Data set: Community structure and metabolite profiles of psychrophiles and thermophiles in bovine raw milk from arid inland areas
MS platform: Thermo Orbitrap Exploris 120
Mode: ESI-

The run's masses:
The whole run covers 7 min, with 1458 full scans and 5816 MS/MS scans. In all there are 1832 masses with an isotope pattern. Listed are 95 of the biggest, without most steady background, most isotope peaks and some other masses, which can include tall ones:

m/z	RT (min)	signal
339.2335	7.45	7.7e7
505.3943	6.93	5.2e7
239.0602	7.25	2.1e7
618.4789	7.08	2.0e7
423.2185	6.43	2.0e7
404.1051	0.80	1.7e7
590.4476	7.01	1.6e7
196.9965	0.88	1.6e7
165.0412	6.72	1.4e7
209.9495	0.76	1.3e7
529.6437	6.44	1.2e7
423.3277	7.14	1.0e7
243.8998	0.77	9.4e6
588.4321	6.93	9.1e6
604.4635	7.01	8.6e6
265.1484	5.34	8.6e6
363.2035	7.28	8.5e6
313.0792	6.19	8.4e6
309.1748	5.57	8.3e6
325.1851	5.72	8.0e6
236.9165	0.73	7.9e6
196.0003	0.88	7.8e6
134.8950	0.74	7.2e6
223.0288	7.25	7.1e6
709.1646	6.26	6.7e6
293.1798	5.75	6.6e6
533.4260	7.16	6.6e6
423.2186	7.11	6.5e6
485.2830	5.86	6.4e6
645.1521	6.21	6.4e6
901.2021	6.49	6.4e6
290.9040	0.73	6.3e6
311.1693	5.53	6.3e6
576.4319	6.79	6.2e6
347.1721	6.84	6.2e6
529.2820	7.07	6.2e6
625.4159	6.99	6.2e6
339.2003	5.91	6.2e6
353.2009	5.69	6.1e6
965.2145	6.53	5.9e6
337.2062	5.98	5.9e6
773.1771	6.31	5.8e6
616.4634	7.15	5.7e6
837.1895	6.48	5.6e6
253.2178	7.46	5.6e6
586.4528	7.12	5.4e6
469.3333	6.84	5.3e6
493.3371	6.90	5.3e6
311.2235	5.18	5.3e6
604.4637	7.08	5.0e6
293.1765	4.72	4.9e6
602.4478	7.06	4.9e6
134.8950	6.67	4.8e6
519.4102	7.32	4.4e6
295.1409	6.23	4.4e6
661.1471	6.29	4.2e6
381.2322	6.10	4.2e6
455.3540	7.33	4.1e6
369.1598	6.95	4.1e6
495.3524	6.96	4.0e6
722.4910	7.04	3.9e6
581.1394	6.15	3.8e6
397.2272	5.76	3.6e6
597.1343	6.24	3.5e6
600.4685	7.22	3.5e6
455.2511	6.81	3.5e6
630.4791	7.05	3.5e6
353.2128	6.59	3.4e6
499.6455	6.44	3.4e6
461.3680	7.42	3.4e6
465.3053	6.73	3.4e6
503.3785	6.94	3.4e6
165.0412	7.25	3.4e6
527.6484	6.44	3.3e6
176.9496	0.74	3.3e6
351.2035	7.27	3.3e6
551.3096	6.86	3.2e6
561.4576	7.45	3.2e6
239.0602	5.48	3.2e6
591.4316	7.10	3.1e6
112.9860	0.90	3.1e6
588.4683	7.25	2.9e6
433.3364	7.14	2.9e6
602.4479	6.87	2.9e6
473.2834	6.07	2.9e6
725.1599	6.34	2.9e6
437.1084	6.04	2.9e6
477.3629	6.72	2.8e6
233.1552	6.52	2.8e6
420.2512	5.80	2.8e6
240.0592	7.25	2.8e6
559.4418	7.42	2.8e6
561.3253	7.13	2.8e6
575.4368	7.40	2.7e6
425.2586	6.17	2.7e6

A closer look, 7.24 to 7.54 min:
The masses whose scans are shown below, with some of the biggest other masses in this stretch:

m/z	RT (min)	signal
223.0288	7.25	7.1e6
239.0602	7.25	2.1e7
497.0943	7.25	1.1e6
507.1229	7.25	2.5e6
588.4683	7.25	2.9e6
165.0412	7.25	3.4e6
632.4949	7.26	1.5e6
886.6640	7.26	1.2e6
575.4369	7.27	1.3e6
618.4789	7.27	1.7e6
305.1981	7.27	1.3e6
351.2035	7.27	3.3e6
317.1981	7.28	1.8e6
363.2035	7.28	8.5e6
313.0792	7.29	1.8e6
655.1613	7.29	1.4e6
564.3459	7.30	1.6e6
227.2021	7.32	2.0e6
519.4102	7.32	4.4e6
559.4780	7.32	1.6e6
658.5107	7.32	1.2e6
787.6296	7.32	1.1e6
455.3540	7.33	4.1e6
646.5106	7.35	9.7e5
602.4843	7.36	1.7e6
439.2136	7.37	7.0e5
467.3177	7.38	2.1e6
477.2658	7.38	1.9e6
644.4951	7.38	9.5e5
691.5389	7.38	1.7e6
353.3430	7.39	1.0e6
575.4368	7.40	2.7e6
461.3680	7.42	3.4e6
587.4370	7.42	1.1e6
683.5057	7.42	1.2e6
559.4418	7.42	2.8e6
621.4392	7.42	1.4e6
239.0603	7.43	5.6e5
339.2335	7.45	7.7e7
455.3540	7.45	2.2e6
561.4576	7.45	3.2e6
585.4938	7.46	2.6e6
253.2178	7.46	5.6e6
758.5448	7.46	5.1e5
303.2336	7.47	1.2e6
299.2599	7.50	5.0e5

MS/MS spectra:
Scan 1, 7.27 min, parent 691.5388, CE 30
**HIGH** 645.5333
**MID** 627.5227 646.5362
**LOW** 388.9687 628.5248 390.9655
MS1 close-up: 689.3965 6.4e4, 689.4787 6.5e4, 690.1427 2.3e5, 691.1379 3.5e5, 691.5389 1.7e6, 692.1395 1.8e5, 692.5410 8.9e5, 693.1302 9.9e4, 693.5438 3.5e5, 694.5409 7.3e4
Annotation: Likely inorganic or metal-containing ion.

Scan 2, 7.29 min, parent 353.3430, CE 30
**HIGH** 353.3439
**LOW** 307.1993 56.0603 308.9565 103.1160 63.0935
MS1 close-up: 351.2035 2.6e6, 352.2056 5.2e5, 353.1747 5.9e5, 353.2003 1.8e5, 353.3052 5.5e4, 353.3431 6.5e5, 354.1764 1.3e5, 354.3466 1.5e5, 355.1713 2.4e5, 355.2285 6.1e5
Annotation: Best ion formula, uncertain: C23H45O2-. The spectrum may be mixed.

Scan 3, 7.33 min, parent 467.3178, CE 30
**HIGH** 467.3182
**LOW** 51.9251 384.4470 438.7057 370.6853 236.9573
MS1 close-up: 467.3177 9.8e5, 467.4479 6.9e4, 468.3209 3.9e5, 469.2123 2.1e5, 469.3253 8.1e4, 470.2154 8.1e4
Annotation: Best ion formula, uncertain: C30H43O4-.

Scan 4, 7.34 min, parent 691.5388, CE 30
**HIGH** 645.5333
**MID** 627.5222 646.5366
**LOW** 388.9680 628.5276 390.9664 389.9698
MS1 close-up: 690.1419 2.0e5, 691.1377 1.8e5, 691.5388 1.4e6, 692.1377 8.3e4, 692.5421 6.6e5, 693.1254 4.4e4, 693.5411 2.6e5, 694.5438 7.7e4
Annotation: Likely inorganic or metal-containing ion.

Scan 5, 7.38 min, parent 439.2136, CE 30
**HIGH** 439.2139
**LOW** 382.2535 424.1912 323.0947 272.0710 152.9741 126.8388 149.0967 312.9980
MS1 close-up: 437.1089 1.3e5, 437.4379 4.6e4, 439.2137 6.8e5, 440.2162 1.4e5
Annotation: Best ion formula, uncertain: C26H31O6-.

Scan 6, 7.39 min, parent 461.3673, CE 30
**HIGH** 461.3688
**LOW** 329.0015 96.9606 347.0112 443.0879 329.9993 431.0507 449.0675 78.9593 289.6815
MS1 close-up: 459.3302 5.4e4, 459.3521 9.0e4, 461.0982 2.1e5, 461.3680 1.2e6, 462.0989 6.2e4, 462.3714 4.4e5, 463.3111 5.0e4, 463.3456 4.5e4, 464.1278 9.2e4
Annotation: Best ion formula, uncertain: C26H53O4S-.

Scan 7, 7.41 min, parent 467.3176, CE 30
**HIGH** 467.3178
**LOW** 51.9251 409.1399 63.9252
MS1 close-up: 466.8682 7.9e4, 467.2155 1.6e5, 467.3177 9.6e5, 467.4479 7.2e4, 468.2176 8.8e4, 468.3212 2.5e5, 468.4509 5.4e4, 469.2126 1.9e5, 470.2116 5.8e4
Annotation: Best ion formula, uncertain: C30H43O4-.

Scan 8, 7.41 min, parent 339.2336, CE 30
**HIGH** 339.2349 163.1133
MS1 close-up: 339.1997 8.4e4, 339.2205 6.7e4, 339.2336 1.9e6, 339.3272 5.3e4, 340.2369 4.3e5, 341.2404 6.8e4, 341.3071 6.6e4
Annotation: [M-H]- of C23H32O2, probably 2,2`-Methylenebis(6-tert-butyl-p-cresol), Cc1cc(Cc2cc(C)cc(C(C)(C)C)c2O)c(O)c(C(C)(C)C)c1. Likely class: Benzene and substituted derivatives.
Candidates for C23H32O2 [M-H]-, with the chance of each:
- 2,2`-Methylenebis(6-tert-butyl-p-cresol), Cc1cc(Cc2cc(C)cc(C(C)(C)C)c2O)c(O)c(C(C)(C)C)c1 (0.88)
- not listed (0.12)
Peak formulas, by exact mass:
- m/z 163.1133 C11H15O- loss of C12H16O
- m/z 339.2349 C23H31O2- (precursor)

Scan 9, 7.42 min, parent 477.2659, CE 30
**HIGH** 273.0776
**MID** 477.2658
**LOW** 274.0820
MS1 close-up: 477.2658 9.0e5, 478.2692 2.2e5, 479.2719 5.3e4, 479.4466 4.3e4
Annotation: No confident match or formula.

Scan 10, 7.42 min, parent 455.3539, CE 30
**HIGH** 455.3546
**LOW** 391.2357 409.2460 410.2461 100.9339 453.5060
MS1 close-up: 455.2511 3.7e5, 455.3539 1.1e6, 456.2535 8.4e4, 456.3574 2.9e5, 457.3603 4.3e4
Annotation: Ion C30H47O3-, likely [M-H]- of C30H48O3; structure open.

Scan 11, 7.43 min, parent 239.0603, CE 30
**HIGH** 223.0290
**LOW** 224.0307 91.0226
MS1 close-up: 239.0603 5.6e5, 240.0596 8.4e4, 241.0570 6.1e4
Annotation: Tentative formulas, best first: C8H15O6S-, score 0.54. If right, neutral C8H16O6S, [M-H]-. Assuming C8H15O6S-: fragments: 223.0290 C7H11O6S-, 91.0226 C3H7OS-.

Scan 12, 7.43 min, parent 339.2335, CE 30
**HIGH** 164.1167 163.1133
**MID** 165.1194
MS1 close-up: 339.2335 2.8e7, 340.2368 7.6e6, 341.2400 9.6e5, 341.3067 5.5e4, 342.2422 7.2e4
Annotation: [M-H]- of C23H32O2, probably 2,2`-Methylenebis(6-tert-butyl-p-cresol), Cc1cc(Cc2cc(C)cc(C(C)(C)C)c2O)c(O)c(C(C)(C)C)c1. Some main peaks are unassigned, so the spectrum may be mixed.

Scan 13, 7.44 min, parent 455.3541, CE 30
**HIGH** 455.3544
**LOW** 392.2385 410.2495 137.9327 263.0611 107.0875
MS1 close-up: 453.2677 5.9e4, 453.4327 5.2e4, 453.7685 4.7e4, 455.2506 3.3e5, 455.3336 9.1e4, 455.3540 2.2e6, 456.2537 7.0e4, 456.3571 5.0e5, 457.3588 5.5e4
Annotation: Best ion formula, uncertain: C30H47O3-.

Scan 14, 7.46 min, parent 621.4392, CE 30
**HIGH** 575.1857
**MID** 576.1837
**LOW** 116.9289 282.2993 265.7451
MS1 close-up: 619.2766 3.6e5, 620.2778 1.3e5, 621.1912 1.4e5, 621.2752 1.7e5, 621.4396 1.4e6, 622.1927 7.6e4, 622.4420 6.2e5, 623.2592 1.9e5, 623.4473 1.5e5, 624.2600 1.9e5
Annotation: Best ion formula, uncertain: C36H61O8-. Some main peaks are unassigned, so the spectrum may be mixed.

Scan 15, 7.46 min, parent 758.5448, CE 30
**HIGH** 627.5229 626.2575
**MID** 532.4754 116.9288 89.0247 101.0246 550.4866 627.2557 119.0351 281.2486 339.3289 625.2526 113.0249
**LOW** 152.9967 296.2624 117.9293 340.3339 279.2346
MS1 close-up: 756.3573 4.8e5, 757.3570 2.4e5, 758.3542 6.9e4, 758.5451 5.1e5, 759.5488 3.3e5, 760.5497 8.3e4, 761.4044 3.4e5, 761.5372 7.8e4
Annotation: Ion formula C41H76NO11-; adduct and structure open. Likely class: Sphingolipids.
Peak formulas, by exact mass:
- m/z 89.0247 C3H5O3-
- m/z 101.0246 C4H5O3-
- m/z 113.0249 C5H5O3-
- m/z 119.0351 C4H7O4-
- m/z 279.2346 C18H31O2-
- m/z 281.2486 C18H33O2-
- m/z 339.3289 C22H43O2-
- m/z 532.4754 C34H62NO3-
- m/z 550.4866 C34H64NO4-
- m/z 627.5229 C37H71O7- loss of C4H5NO4

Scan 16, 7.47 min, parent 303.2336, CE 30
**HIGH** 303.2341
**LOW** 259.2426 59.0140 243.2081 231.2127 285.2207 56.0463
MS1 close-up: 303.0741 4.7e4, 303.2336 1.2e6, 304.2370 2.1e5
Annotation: Ion C20H31O2-, likely [M-H]- of C20H32O2; structure open. Likely class: Fatty Acyls.
Peak formulas, by exact mass:
- m/z 59.0140 C2H3O2-
- m/z 231.2127 C17H27- loss of C3H4O2
- m/z 259.2426 C19H31- loss of CO2
- m/z 303.2341 C20H31O2- (precursor)

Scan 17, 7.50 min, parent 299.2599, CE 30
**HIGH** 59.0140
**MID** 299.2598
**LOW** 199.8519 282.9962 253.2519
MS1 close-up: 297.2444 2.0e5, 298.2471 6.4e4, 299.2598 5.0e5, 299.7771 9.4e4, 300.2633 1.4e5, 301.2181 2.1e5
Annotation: A weak lead: FA 18:0;O, C18H36O3, [M-H]-. A better scan would help confirm this.
Peak formulas, by exact mass:
- m/z 59.0140 C2H3O2-
- m/z 299.2598 C18H35O3- (precursor)

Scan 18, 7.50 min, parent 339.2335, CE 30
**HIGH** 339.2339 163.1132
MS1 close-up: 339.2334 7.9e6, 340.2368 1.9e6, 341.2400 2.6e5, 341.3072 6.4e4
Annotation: [M-H]- of C23H32O2, probably 2,2`-Methylenebis(6-tert-butyl-p-cresol), Cc1cc(Cc2cc(C)cc(C(C)(C)C)c2O)c(O)c(C(C)(C)C)c1. Likely class: Benzene and substituted derivatives.
Candidates for C23H32O2 [M-H]-, with the chance of each:
- 2,2`-Methylenebis(6-tert-butyl-p-cresol), Cc1cc(Cc2cc(C)cc(C(C)(C)C)c2O)c(O)c(C(C)(C)C)c1 (0.88)
- not listed (0.12)
Peak formulas, by exact mass:
- m/z 163.1132 C11H15O- loss of C12H16O
- m/z 339.2339 C23H31O2- (precursor)

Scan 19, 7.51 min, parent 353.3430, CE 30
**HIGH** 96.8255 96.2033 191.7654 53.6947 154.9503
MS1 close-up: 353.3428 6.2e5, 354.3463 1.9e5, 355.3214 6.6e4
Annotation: Best ion formula, uncertain: C23H45O2-. May be an in-source fragment. Some main peaks are unassigned, so the spectrum may be mixed.

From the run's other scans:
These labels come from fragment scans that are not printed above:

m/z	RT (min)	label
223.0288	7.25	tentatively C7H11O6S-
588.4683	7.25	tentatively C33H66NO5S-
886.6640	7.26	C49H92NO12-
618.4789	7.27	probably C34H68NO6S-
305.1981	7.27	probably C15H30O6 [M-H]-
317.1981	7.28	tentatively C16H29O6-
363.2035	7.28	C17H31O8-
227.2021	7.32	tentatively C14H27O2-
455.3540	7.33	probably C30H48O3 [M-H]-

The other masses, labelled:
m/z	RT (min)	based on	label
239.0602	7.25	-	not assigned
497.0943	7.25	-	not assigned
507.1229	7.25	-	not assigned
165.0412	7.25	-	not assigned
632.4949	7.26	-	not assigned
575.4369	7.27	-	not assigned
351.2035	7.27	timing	probably [M+HCOO]- of the molecule that gives 305.1981 (C15H30O6)
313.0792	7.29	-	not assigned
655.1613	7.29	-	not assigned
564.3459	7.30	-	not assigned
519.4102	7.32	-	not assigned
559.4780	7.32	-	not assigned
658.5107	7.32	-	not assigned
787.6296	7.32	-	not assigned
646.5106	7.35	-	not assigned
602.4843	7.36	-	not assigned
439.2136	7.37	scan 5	tentatively C26H31O6-
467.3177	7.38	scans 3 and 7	tentatively C30H43O4-
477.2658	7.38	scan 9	not assigned
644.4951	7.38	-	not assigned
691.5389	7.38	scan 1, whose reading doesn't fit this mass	not assigned
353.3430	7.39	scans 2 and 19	tentatively C23H45O2- (the spectrum may be mixed)
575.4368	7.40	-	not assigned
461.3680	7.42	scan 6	tentatively C26H53O4S-
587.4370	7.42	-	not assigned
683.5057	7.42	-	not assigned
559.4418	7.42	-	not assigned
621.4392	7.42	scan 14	tentatively C36H61O8- (the spectrum may be mixed)
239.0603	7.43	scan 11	not assigned
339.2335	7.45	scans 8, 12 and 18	likely 2,2`-Methylenebis(6-tert-butyl-p-cresol), C23H32O2 [M-H]-, usually a lab contaminant
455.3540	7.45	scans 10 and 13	probably C30H48O3 [M-H]-
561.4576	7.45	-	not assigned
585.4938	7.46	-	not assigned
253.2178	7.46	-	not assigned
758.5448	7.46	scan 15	C41H76NO11-
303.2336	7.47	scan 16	probably C20H32O2 [M-H]-
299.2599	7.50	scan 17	tentatively FA 18:0;O, C18H36O3 [M-H]-

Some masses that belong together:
- At 7.27 min, 2 masses probably come from one molecule, C15H30O6: 305.1981 [M-H]- and 351.2035 [M+HCOO]-.